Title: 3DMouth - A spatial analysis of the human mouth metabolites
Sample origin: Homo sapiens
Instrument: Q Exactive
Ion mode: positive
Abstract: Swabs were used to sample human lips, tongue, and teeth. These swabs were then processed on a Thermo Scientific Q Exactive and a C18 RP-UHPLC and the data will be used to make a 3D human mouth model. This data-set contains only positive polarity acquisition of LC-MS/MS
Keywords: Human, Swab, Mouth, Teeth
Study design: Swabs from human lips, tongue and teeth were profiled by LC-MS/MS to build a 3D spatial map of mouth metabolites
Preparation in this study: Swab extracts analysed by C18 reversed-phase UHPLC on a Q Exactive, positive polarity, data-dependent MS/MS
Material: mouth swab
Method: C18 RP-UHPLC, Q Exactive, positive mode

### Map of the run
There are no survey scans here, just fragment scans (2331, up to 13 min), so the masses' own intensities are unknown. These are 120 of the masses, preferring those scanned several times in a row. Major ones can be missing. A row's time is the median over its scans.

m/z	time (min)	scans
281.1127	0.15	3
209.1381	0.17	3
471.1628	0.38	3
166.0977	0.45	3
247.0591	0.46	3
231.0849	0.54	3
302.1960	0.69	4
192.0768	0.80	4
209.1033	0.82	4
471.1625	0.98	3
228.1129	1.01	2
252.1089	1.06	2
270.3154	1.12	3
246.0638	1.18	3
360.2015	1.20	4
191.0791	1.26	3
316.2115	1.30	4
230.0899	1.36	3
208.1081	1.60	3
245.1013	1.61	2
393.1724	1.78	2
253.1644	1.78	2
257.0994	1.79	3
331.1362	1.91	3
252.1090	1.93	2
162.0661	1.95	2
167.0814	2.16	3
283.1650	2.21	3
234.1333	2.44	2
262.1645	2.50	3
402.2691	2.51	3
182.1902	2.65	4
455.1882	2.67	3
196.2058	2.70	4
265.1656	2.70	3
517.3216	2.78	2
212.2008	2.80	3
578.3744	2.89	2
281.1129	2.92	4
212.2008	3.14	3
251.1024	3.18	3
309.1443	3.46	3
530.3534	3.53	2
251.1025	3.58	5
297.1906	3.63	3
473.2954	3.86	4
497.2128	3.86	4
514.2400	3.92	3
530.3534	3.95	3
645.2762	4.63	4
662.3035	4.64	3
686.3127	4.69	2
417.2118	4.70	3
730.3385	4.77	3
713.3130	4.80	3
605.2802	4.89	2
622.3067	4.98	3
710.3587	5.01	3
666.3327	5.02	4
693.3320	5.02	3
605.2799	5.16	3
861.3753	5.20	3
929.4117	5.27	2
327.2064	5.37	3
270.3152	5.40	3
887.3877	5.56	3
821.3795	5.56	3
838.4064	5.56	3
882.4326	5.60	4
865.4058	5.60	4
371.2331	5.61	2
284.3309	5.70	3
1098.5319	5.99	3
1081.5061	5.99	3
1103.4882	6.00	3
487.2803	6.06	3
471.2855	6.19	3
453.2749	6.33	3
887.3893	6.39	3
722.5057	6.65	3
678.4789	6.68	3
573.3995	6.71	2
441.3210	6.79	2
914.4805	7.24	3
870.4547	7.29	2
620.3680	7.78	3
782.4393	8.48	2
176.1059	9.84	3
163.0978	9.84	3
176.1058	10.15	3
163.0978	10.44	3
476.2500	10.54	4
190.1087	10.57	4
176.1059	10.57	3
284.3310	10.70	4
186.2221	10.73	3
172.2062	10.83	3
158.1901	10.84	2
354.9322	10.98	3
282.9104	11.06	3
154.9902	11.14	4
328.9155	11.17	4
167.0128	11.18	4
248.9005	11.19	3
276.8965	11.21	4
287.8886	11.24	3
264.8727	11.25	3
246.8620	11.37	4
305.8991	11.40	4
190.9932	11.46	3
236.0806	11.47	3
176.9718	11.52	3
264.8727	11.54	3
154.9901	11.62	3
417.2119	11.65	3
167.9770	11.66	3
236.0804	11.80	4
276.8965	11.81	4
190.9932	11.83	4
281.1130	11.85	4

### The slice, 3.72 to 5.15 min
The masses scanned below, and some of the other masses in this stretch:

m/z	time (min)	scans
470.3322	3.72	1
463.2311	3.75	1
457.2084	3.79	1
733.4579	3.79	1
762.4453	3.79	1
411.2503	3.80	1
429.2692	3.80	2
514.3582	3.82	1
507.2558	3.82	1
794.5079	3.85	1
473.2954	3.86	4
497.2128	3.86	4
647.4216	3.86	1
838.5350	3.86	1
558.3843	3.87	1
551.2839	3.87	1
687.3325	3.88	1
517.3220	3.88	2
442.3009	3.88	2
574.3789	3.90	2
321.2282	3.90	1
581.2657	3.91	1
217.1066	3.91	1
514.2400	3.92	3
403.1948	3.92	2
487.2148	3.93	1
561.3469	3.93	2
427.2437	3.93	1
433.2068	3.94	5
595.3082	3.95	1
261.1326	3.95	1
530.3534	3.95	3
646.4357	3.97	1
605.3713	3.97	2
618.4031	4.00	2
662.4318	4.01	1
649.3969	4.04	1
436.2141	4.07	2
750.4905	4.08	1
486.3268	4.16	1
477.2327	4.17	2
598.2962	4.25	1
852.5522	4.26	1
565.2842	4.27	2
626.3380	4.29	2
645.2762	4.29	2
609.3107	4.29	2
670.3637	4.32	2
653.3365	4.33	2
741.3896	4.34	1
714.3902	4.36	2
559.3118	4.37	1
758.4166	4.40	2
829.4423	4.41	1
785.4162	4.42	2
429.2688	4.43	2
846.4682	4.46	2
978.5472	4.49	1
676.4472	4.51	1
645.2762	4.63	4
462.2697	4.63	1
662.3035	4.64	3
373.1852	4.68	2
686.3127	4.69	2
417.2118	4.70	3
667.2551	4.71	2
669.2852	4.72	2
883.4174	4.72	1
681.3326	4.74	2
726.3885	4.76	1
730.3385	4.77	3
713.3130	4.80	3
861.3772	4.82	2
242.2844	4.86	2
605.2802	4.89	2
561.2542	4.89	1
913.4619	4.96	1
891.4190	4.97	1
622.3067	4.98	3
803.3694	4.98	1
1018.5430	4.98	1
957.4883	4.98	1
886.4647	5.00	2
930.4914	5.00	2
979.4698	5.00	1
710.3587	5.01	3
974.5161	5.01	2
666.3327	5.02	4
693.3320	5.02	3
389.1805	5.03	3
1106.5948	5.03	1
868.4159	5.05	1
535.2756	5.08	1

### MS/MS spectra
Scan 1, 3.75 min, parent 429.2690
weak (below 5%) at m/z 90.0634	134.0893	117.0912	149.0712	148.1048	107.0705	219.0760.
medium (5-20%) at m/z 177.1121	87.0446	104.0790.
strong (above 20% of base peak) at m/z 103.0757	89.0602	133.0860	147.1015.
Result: Likely nonaethylene glycol monomethyl ether, COCCOCCOCCOCCOCCOCCOCCOCCOCCO (C19H40O10, [M+H]+).
Annotated peaks:
  87.0446: C4H7O2+
  89.0602: C4H9O2+
  103.0757: C5H11O2+ from *CCOCCOC
  147.1015: C7H15O3+ from *CCOCCOCCOC
  177.1121: C8H17O4+
Structure candidates for C19H40O10 [M+H]+, most likely first:
  0.76 nonaethylene glycol monomethyl ether, COCCOCCOCCOCCOCCOCCOCCOCCOCCO
  0.24 something else

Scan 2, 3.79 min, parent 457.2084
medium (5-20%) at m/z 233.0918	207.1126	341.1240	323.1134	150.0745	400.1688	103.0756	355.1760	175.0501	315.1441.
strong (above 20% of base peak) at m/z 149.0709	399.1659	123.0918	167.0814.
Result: Best ion formula, uncertain: C20H34NaO10+. Another ion of the same compound would help confirm this. Some main peaks are unassigned, so the spectrum may be mixed.

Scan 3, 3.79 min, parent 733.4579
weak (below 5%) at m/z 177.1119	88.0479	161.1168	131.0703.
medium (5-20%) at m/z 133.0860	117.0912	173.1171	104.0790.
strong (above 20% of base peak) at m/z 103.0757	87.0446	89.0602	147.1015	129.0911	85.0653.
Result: Best ion formula, uncertain: C34H69O16+.
Annotated peaks:
  85.0653: C5H9O+
  87.0446: C4H7O2+
  89.0602: C4H9O2+
  103.0757: C5H11O2+
  117.0912: C6H13O2+
  129.0911: C7H13O2+
  147.1015: C7H15O3+
  173.1171: C9H17O3+
Structure candidates for C34H68O16 [M+H]+, most likely first:
  0.31 C=CCOCCOCCOCCOCCOCCOCCOCCOCCOCCOCCOCCOCCOCCOCCOCCOC
  0.03 COCCOCCOCCOCCOCCOCCOCCOCCOCCOCCOCCOCCOCCOCCOC1CCCCO1 (in silico)
  0.66 something else

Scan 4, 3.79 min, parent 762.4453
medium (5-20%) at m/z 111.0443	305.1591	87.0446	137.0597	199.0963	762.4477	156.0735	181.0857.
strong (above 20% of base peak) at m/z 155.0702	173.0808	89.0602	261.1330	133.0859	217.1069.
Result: By mass alone: 89.0602 C4H9O2+, 87.0446 C4H7O2+.

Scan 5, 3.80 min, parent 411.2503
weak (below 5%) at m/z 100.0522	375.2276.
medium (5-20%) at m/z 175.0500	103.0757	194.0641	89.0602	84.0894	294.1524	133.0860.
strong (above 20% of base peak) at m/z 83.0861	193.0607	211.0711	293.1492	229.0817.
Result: Formula candidates: C21H35N2O6+ 0.55. Top candidate: [M+H]+ of C21H34N2O6. Assuming C21H35N2O6+: peaks explained: 375.2276 C21H31N2O4+, 293.1492 C15H21N2O4+, 229.0817 C9H13N2O5+, 211.0711 C9H11N2O4+, 193.0607 C9H9N2O3+, 175.0500 C9H7N2O2+, 103.0757 C5H11O2+, 83.0861 C6H11+.

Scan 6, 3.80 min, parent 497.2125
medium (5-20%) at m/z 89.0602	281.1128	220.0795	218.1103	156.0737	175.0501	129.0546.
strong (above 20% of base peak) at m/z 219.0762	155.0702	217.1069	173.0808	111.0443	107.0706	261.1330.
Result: Reads as magnesium adduct ion (MgC17H37N4O9S+).

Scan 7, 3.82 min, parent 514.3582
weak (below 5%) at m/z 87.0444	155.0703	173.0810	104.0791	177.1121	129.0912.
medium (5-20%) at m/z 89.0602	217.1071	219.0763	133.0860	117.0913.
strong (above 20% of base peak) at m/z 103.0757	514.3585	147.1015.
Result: Best ion formula, uncertain: C24H52NO10+. Another ion of the same compound would help confirm this.
Annotated peaks:
  87.0444: C4H7O2+
  89.0602: C4H9O2+
  103.0757: C5H11O2+
  117.0913: C6H13O2+
  147.1015: C7H15O3+
  217.1071: C10H17O5+
  514.3585: precursor

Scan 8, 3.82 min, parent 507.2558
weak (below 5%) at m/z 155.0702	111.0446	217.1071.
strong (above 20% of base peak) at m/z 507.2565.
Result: Likely formula C22H44O10 ([M+K]+, ion C22H44KO10+). Another ion of the same compound would help confirm this.
Annotated peaks:
  111.0446: C6H7O2+
  217.1071: C10H17O5+
  507.2565: precursor

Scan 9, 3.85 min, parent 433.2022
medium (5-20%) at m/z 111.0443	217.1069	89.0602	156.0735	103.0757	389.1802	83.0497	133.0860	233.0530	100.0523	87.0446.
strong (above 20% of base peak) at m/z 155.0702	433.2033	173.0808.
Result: [M+H]+ of C20H32O10; best candidate, uncertain: 1,4,7,14,17,20-hexaoxacyclohexacosane-8,13,21,26-tetrone, O=C1CCCCC(=O)OCCOCCOC(=O)CCCCC(=O)OCCOCCO1.
Annotated peaks:
  83.0497: C5H7O+
  87.0446: C4H7O2+
  89.0602: C4H9O2+
  103.0757: C5H11O2+
  111.0443: C6H7O2+
  173.0808: C8H13O4+
  217.1069: C10H17O5+
  389.1802: C18H29O9+ (C2H4O lost)
  433.2033: precursor
Structure candidates for C20H32O10 [M+H]+, most likely first:
  0.65 1,4,7,14,17,20-hexaoxacyclohexacosane-8,13,21,26-tetrone, O=C1CCCCC(=O)OCCOCCOC(=O)CCCCC(=O)OCCOCCO1
  0.35 something else

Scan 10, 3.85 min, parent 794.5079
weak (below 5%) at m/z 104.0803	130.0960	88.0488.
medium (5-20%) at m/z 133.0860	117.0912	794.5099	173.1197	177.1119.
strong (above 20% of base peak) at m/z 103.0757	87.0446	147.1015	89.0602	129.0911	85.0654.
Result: Best ion formula, uncertain: C36H76NO17+.
Annotated peaks:
  85.0654: C5H9O+
  87.0446: C4H7O2+
  89.0602: C4H9O2+
  103.0757: C5H11O2+
  117.0912: C6H13O2+
  129.0911: C7H13O2+
  147.1015: C7H15O3+
  177.1119: C8H17O4+
  794.5099: precursor
Structure candidates for C36H72O17 [M+NH4]+, most likely first:
  0.39 C=CCOCCOCCOCCOCCOCCOCCOCCOCCOCCOCCOCCOCCOCCOCCOCCOCCOC
  0.06 C=COCCCOCCOCCOCCOCCOCCOCCOCCOCCOCCOCCOCCOCCOCCOCCOCCOC
  0.55 something else

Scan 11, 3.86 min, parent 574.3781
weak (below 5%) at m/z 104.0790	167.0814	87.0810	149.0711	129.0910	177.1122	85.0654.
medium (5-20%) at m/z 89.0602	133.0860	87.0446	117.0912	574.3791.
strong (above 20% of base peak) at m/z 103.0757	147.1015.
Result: [M+NH4]+ of C26H52O12; best candidate, uncertain: C=CCOCCOCCOCCOCCOCCOCCOCCOCCOCCOCCOCCOC.
Annotated peaks:
  87.0446: C4H7O2+
  87.0810: C5H11O+
  89.0602: C4H9O2+
  103.0757: C5H11O2+
  117.0912: C6H13O2+
  147.1015: C7H15O3+
  574.3791: precursor
Structure candidates for C26H52O12 [M+NH4]+, most likely first:
  0.50 C=CCOCCOCCOCCOCCOCCOCCOCCOCCOCCOCCOCCOC
  0.06 COCCOCCOCCOCCOCCOCCOCCOCCOCCOCCOC1CCCCO1
  0.05 COCCOCCOCCOCCOCCOCCOCCOCCOCCOCCC(=O)OC(C)(C)C
  0.39 something else

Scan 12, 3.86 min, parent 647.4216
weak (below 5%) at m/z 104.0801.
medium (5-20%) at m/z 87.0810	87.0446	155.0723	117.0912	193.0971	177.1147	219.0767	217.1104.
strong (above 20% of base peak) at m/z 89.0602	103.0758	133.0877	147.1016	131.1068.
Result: Best ion formula, uncertain: C30H63O14+.
Annotated peaks:
  87.0446: C4H7O2+
  87.0810: C5H11O+
  89.0602: C4H9O2+
  103.0758: C5H11O2+
  117.0912: C6H13O2+
  131.1068: C7H15O2+
  147.1016: C7H15O3+
Structure candidates for C30H62O14 [M+H]+, most likely first:
  0.08 CCCOCCOCCOCCOCCOCCOCCOCCOCCOCCOCCOCCOCCOCCOC
  0.04 COCCOCCOCCOCCOCCOCCOCCOCCOCCOCCOCCOCCOCCOC(C)C (in silico)
  0.88 something else

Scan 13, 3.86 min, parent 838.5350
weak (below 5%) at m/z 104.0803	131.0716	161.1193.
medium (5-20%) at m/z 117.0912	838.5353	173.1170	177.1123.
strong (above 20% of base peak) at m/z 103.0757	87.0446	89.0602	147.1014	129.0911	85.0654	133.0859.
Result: Likely formula C38H76O18 ([M+NH4]+, ion C38H80NO18+).
Annotated peaks:
  85.0654: C5H9O+
  87.0446: C4H7O2+
  89.0602: C4H9O2+
  103.0757: C5H11O2+
  117.0912: C6H13O2+
  129.0911: C7H13O2+
  147.1014: C7H15O3+
  173.1170: C9H17O3+
  177.1123: C8H17O4+
  838.5353: precursor
Structure candidates for C38H76O18 [M+NH4]+, most likely first:
  0.32 C=CCOCCOCCOCCOCCOCCOCCOCCOCCOCCOCCOCCOCCOCCOCCOCCOCCOCCOC
  0.05 C=COCCCOCCOCCOCCOCCOCCOCCOCCOCCOCCOCCOCCOCCOCCOCCOCCOCCOC
  0.63 something else

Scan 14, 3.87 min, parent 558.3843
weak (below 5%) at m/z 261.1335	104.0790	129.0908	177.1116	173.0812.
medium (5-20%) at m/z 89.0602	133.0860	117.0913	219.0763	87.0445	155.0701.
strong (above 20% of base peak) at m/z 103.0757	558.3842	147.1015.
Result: Likely formula C26H52O11 ([M+NH4]+, ion C26H56NO11+).
Annotated peaks:
  87.0445: C4H7O2+
  89.0602: C4H9O2+
  103.0757: C5H11O2+
  117.0913: C6H13O2+
  147.1015: C7H15O3+
  558.3842: precursor
Structure candidates, most likely first:
  0.08 COCCOCCOCCOCCOCCOCCOCCOCCOCCCCC(=O)OC(C)(C)C as [M+NH4]+ (in silico)
  0.07 CCCNCCOCCOCCOCCOCCOCCOCCOCCOCCOCCOCCOC as [M+H]+
  0.03 COCCOCCOCCOCCOCCOCCOCCOCCOC(C)C(=O)OC(C)CC(C)C as [M+NH4]+
  0.82 something else

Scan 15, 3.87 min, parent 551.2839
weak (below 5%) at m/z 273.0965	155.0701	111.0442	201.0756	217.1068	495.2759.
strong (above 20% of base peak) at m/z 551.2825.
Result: Likely formula C24H48O11 ([M+K]+, ion C24H48KO11+). Another ion of the same compound would help confirm this.
Annotated peaks:
  111.0442: C6H7O2+
  201.0756: C9H13O5+
  217.1068: C10H17O5+
  273.0965: C12H17O7+
  551.2825: precursor

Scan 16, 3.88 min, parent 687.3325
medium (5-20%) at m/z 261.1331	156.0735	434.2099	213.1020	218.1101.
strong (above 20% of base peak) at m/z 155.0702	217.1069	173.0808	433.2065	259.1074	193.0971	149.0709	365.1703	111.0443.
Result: Best ion formula, uncertain: C32H51N2O14+.
Annotated peaks:
  111.0443: C6H7O2+
  149.0709: C8H9N2O+
  173.0808: C8H13O4+
  193.0971: C10H13N2O2+
  213.1020: C13H13N2O+
  217.1069: C10H17O5+
  259.1074: C14H15N2O3+
  261.1331: C12H21O6+
  365.1703: C18H25N2O6+

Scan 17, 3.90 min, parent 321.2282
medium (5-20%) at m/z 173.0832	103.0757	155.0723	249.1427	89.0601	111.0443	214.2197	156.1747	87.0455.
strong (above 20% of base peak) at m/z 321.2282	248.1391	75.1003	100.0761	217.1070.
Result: Tentatively CCN(CC)C(=O)Nc1ccc(C)c(NC(=O)N(CC)CC)c1 or a related isomer (C17H28N4O2, [M+H]+).
Annotated peaks:
  87.0455: C4H7O2+
  100.0761: C5H10NO+
  103.0757: C5H11O2+
  111.0443: C6H7O2+
  156.1747: C10H22N+
  173.0832: C9H9N4+
  248.1391: C13H18N3O2+ (C4H11N lost)
  321.2282: precursor
Structure candidates for C17H28N4O2 [M+H]+, most likely first:
  0.31 CCN(CC)C(=O)Nc1ccc(C)c(NC(=O)N(CC)CC)c1
  0.04 CCN(CC)C(=O)Nc1cccc(NC(=O)N(CC)CC)c1C
  0.65 something else

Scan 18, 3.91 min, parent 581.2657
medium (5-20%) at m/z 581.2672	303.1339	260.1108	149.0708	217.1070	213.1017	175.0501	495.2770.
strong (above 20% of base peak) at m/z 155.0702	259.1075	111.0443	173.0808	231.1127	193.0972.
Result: Formula candidates: C27H41N4O8S+ 0.12.

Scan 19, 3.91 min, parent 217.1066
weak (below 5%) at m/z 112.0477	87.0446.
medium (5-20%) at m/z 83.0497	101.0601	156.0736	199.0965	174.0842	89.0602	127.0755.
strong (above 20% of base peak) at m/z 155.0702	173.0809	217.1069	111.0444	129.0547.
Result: Best ion formula, uncertain: C11H13N4O+. Possibly formed in the source.

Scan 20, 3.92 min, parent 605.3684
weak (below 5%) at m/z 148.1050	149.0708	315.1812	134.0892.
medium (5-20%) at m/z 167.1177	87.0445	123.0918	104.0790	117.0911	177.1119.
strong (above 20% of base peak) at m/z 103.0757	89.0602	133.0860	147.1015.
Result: [M+H]+ of C27H56O14; best candidate, uncertain: COCCOCCOCCOCCOCCOCCOCCOCCOCCOCCOCCOCCOCCO. This scan alone may not settle the call.
Annotated peaks:
  87.0445: C4H7O2+
  89.0602: C4H9O2+
  103.0757: C5H11O2+
  117.0911: C6H13O2+
  147.1015: C7H15O3+
  177.1119: C8H17O4+
Structure candidates for C27H56O14 [M+H]+, most likely first:
  0.54 COCCOCCOCCOCCOCCOCCOCCOCCOCCOCCOCCOCCOCCO
  0.46 something else

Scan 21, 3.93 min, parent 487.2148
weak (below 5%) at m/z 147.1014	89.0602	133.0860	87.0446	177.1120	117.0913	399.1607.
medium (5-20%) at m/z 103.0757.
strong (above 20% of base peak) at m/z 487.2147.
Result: Likely formula C21H36O11 ([M+Na]+, ion C21H36NaO11+). Another ion of the same compound would help confirm this.
Annotated peaks:
  87.0446: C4H7O2+
  89.0602: C4H9O2+
  103.0757: C5H11O2+
  117.0913: C6H13O2+
  147.1014: C7H15O3+
  177.1120: C8H17O4+
  399.1607: C17H28NaO9+ (C4H8O2 lost)
  487.2147: precursor

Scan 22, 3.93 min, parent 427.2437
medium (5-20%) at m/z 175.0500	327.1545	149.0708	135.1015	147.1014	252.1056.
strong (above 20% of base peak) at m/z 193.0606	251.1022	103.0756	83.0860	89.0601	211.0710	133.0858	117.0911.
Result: Best ion formula, uncertain: C21H35N2O7+.
Annotated peaks:
  83.0860: C6H11+
  89.0601: C4H9O2+
  103.0756: C5H11O2+
  117.0911: C6H13O2+
  135.1015: C6H15O3+
  147.1014: C7H15O3+
  149.0708: C8H9N2O+
  175.0500: C9H7N2O2+
  193.0606: C9H9N2O3+
  211.0710: C9H11N2O4+
  251.1022: C12H15N2O4+
  327.1545: C15H23N2O6+

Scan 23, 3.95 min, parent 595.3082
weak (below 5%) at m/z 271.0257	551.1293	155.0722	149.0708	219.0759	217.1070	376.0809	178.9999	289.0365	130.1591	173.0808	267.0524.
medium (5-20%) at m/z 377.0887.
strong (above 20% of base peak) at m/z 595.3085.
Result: Comes out with scan 11, and the two masses fit one molecule, C26H52O12, as [M+NH4]+ there and [M+K]+ here. That would make the ion C26H52KO12+.

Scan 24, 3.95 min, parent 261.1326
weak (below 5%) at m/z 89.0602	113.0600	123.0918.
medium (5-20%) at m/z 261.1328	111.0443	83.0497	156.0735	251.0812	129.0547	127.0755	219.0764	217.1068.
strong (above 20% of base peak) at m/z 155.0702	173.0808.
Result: Reads as magnesium adduct ion (MgC12H19N3O2+).

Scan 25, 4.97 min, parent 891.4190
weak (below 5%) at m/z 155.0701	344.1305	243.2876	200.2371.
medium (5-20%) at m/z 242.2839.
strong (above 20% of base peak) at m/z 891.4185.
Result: Best ion formula, uncertain: C40H68NaO20+. Another ion of the same compound would help confirm this.

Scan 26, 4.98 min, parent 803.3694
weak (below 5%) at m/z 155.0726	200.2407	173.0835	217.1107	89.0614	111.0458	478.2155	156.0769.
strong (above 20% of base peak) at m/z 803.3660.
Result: By mass alone: 111.0458 C6H7O2+, 89.0614 C4H9O2+.

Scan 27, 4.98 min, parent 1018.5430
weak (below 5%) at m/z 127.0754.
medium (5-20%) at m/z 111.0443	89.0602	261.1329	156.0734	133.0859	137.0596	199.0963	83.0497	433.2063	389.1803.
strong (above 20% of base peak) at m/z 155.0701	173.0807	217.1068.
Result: Best ion formula, uncertain: C46H84NO23+.
Annotated peaks:
  83.0497: C5H7O+
  89.0602: C4H9O2+
  111.0443: C6H7O2+
  127.0754: C7H11O2+
  137.0596: C8H9O2+
  173.0807: C8H13O4+
  199.0963: C10H15O4+
  217.1068: C10H17O5+
  261.1329: C12H21O6+

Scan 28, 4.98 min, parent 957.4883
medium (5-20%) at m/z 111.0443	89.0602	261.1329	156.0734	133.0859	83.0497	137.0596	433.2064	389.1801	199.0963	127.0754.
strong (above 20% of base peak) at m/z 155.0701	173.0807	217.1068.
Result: Best ion formula, uncertain: C44H77O22+. Another ion of the same compound would help confirm this.
Annotated peaks:
  83.0497: C5H7O+
  89.0602: C4H9O2+
  111.0443: C6H7O2+
  127.0754: C7H11O2+
  137.0596: C8H9O2+
  173.0807: C8H13O4+
  199.0963: C10H15O4+
  217.1068: C10H17O5+
  261.1329: C12H21O6+

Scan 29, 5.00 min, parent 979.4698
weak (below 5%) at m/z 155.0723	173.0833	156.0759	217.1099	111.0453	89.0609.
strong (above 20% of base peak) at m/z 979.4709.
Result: Best ion formula, uncertain: C44H76NaO22+. Another ion of the same compound would help confirm this.
Annotated peaks:
  89.0609: C4H9O2+
  111.0453: C6H7O2+
  173.0833: C8H13O4+
  217.1099: C10H17O5+
  979.4709: precursor

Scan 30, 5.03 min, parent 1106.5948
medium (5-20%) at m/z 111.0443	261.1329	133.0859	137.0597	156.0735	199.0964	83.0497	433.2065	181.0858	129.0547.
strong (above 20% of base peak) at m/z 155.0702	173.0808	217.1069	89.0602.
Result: Likely formula C50H88O25 ([M+NH4]+, ion C50H92NO25+).
Annotated peaks:
  83.0497: C5H7O+
  89.0602: C4H9O2+
  111.0443: C6H7O2+
  129.0547: C6H9O3+
  137.0597: C8H9O2+
  173.0808: C8H13O4+
  181.0858: C10H13O3+
  199.0964: C10H15O4+
  217.1069: C10H17O5+
  261.1329: C12H21O6+

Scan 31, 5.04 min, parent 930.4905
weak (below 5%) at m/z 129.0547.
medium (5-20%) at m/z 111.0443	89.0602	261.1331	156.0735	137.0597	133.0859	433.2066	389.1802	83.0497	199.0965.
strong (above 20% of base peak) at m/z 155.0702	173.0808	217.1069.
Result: Best ion formula, uncertain: C42H76NO21+.
Annotated peaks:
  83.0497: C5H7O+
  89.0602: C4H9O2+
  111.0443: C6H7O2+
  137.0597: C8H9O2+
  173.0808: C8H13O4+
  199.0965: C10H15O4+
  217.1069: C10H17O5+
  261.1331: C12H21O6+

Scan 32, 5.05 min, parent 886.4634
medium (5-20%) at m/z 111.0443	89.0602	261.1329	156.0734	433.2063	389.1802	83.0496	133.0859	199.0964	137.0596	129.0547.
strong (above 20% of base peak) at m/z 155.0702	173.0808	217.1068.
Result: Best ion formula, uncertain: C40H72NO20+.
Annotated peaks:
  83.0496: C5H7O+
  89.0602: C4H9O2+
  111.0443: C6H7O2+
  129.0547: C6H9O3+
  137.0596: C8H9O2+
  173.0808: C8H13O4+
  199.0964: C10H15O4+
  217.1068: C10H17O5+
  261.1329: C12H21O6+

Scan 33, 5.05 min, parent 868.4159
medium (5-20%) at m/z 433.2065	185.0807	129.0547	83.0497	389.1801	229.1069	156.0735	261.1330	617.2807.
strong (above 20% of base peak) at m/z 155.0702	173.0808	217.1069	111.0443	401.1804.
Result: Best ion formula, uncertain: C39H66NO20+.
Annotated peaks:
  83.0497: C5H7O+
  111.0443: C6H7O2+
  129.0547: C6H9O3+
  173.0808: C8H13O4+
  185.0807: C9H13O4+
  217.1069: C10H17O5+
  229.1069: C11H17O5+
  261.1330: C12H21O6+
  617.2807: C29H45O14+

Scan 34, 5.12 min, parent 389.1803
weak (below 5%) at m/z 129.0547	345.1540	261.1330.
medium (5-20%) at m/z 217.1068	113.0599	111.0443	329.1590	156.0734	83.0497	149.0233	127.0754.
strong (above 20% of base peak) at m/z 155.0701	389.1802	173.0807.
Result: [M+H]+ of C18H28O9; best candidate, uncertain: 1,4,7,14,17-pentaoxacyclotricosane-8,13,18,23-tetrone, O=C1CCCCC(=O)OCCOC(=O)CCCCC(=O)OCCOCCO1.
Annotated peaks:
  83.0497: C5H7O+
  111.0443: C6H7O2+
  113.0599: C6H9O2+
  127.0754: C7H11O2+
  129.0547: C6H9O3+
  149.0233: C8H5O3+
  173.0807: C8H13O4+
  217.1068: C10H17O5+
  329.1590: C16H25O7+ (C2H4O2 lost)
  345.1540: C16H25O8+ (C2H4O lost)
  389.1802: precursor
Structure candidates for C18H28O9 [M+H]+, most likely first:
  0.65 1,4,7,14,17-pentaoxacyclotricosane-8,13,18,23-tetrone, O=C1CCCCC(=O)OCCOC(=O)CCCCC(=O)OCCOCCO1
  0.35 something else

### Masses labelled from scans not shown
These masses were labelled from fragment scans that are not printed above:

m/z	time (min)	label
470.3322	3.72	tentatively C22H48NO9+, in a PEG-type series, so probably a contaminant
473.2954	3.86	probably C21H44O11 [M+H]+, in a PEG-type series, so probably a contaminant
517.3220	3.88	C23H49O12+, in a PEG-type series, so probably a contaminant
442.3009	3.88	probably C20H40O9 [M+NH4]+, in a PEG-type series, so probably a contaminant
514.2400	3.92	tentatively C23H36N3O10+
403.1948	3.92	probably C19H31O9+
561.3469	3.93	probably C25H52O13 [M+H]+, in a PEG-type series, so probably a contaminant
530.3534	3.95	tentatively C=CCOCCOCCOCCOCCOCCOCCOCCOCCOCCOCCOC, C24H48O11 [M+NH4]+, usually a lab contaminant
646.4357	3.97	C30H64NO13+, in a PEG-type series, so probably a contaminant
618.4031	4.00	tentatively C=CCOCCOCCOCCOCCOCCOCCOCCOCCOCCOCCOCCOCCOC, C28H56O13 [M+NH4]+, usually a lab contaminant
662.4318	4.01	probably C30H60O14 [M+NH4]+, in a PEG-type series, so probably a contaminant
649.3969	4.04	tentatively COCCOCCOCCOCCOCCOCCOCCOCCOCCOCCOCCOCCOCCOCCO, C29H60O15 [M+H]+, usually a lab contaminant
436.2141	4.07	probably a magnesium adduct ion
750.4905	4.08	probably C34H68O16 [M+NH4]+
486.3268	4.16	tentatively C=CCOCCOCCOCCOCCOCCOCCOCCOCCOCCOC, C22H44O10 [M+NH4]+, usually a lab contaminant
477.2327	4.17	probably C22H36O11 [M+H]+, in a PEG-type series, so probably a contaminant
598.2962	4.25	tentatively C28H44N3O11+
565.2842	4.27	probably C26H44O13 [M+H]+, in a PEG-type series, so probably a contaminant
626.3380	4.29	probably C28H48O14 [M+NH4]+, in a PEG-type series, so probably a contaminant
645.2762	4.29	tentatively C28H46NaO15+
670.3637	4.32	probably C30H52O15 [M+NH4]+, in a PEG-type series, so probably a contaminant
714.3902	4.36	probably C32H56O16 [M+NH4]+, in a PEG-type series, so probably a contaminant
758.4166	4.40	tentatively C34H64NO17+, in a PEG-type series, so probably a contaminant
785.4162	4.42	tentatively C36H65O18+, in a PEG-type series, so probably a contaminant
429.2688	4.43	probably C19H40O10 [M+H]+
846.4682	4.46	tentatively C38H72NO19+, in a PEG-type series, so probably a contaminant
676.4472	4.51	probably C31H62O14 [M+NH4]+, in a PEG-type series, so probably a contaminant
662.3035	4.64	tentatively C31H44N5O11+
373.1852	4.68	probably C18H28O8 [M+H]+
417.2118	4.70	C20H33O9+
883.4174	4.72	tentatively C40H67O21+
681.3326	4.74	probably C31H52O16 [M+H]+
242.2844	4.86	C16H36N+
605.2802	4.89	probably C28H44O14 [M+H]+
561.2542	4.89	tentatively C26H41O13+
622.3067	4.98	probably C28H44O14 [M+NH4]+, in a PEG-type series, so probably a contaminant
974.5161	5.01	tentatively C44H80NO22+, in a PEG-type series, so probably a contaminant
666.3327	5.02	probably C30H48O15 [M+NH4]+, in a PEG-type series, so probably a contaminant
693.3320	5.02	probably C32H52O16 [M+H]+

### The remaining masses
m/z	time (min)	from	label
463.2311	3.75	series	likely a PEG-type polymer or detergent, in a series 44.026 Da apart in neutral mass
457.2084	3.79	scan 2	tentatively C20H34NaO10+ (the spectrum may be mixed)
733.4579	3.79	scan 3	tentatively C34H69O16+, in a PEG-type series, so probably a contaminant
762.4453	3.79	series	likely a PEG-type polymer or detergent, in a series 44.026 Da apart in neutral mass
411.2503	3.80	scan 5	no label
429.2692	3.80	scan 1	likely nonaethylene glycol monomethyl ether, C19H40O10 [M+H]+, usually a lab contaminant
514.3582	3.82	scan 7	tentatively C24H52NO10+, in a PEG-type series, so probably a contaminant
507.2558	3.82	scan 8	probably C22H44O10 [M+K]+, in a PEG-type series, so probably a contaminant
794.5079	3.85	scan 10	tentatively C36H76NO17+, in a PEG-type series, so probably a contaminant
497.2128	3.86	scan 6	probably a magnesium adduct ion
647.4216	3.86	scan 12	tentatively C30H63O14+
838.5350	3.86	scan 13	probably C38H76O18 [M+NH4]+, in a PEG-type series, so probably a contaminant
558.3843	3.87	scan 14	probably C26H52O11 [M+NH4]+, in a PEG-type series, so probably a contaminant
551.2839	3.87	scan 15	probably C24H48O11 [M+K]+, in a PEG-type series, so probably a contaminant
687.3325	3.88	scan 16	tentatively C32H51N2O14+
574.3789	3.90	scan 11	tentatively C=CCOCCOCCOCCOCCOCCOCCOCCOCCOCCOCCOCCOC, C26H52O12 [M+NH4]+, usually a lab contaminant
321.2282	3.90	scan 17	tentatively CCN(CC)C(=O)Nc1ccc(C)c(NC(=O)N(CC)CC)c1 or an isomer, C17H28N4O2 [M+H]+
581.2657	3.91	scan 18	no label
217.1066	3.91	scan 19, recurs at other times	tentatively C11H13N4O+ (perhaps background, or a peak's tail)
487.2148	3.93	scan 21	probably C21H36O11 [M+Na]+
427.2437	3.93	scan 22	tentatively C21H35N2O7+
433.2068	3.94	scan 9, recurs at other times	tentatively 1,4,7,14,17,20-hexaoxacyclohexacosane-8,13,21,26-tetrone, C20H32O10 [M+H]+, usually a lab contaminant (perhaps background, or a peak's tail)
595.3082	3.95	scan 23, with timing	probably [M+K]+ of the molecule that gives 574.3789 (tentatively C=CCOCCOCCOCCOCCOCCOCCOCCOCCOCCOCCOCCOC), usually a lab contaminant
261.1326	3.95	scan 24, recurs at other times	probably a magnesium adduct ion (perhaps background, or a peak's tail)
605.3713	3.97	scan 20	tentatively COCCOCCOCCOCCOCCOCCOCCOCCOCCOCCOCCOCCOCCO, C27H56O14 [M+H]+, usually a lab contaminant
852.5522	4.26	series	likely a PEG-type polymer or detergent, in a series 44.026 Da apart in neutral mass
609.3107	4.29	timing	probably [M+H]+ of the molecule that gives 626.3380 (C28H48O14), in a PEG-type series, so probably a contaminant
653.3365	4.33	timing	probably [M+H]+ of the molecule that gives 670.3637 (C30H52O15), in a PEG-type series, so probably a contaminant
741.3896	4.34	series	likely a PEG-type polymer or detergent, in a series 44.026 Da apart in neutral mass
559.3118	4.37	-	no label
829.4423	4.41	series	likely a PEG-type polymer or detergent, in a series 44.026 Da apart in neutral mass
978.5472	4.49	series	likely a PEG-type polymer or detergent, in a series 44.026 Da apart in neutral mass
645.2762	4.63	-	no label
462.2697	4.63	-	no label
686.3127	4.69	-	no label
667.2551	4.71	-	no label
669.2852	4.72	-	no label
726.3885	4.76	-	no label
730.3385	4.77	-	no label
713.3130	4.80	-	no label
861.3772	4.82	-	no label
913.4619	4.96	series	likely a PEG-type polymer or detergent, in a series 44.026 Da apart in neutral mass
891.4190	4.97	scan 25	tentatively C40H68NaO20+
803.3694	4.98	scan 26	no label
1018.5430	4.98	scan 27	tentatively C46H84NO23+, in a PEG-type series, so probably a contaminant
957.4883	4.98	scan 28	tentatively C44H77O22+, in a PEG-type series, so probably a contaminant
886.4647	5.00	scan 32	tentatively C40H72NO20+, in a PEG-type series, so probably a contaminant
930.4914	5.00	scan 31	tentatively C42H76NO21+, in a PEG-type series, so probably a contaminant
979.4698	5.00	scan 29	tentatively C44H76NaO22+
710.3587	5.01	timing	probably [M+NH4]+ of the molecule that gives 693.3320 (C32H52O16)
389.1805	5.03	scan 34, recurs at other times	tentatively 1,4,7,14,17-pentaoxacyclotricosane-8,13,18,23-tetrone, C18H28O9 [M+H]+, usually a lab contaminant (perhaps background, or a peak's tail)
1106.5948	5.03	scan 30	probably C50H88O25 [M+NH4]+, in a PEG-type series, so probably a contaminant
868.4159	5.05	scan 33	tentatively C39H66NO20+
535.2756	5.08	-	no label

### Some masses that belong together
- At 3.90 min, 2 masses probably come from one molecule, tentatively C=CCOCCOCCOCCOCCOCCOCCOCCOCCOCCOCCOCCOC (C26H52O12), usually a lab contaminant: 574.3789 [M+NH4]+ and 595.3082 [M+K]+.
- At 4.29 min, 2 masses probably come from one molecule, C28H48O14, in a PEG-type series, so probably a contaminant: 626.3380 [M+NH4]+ and 609.3107 [M+H]+.
- At 4.32 min, 2 masses probably come from one molecule, C30H52O15, in a PEG-type series, so probably a contaminant: 670.3637 [M+NH4]+ and 653.3365 [M+H]+.
- At 5.02 min, 2 masses probably come from one molecule, C32H52O16: 693.3320 [M+H]+ and 710.3587 [M+NH4]+.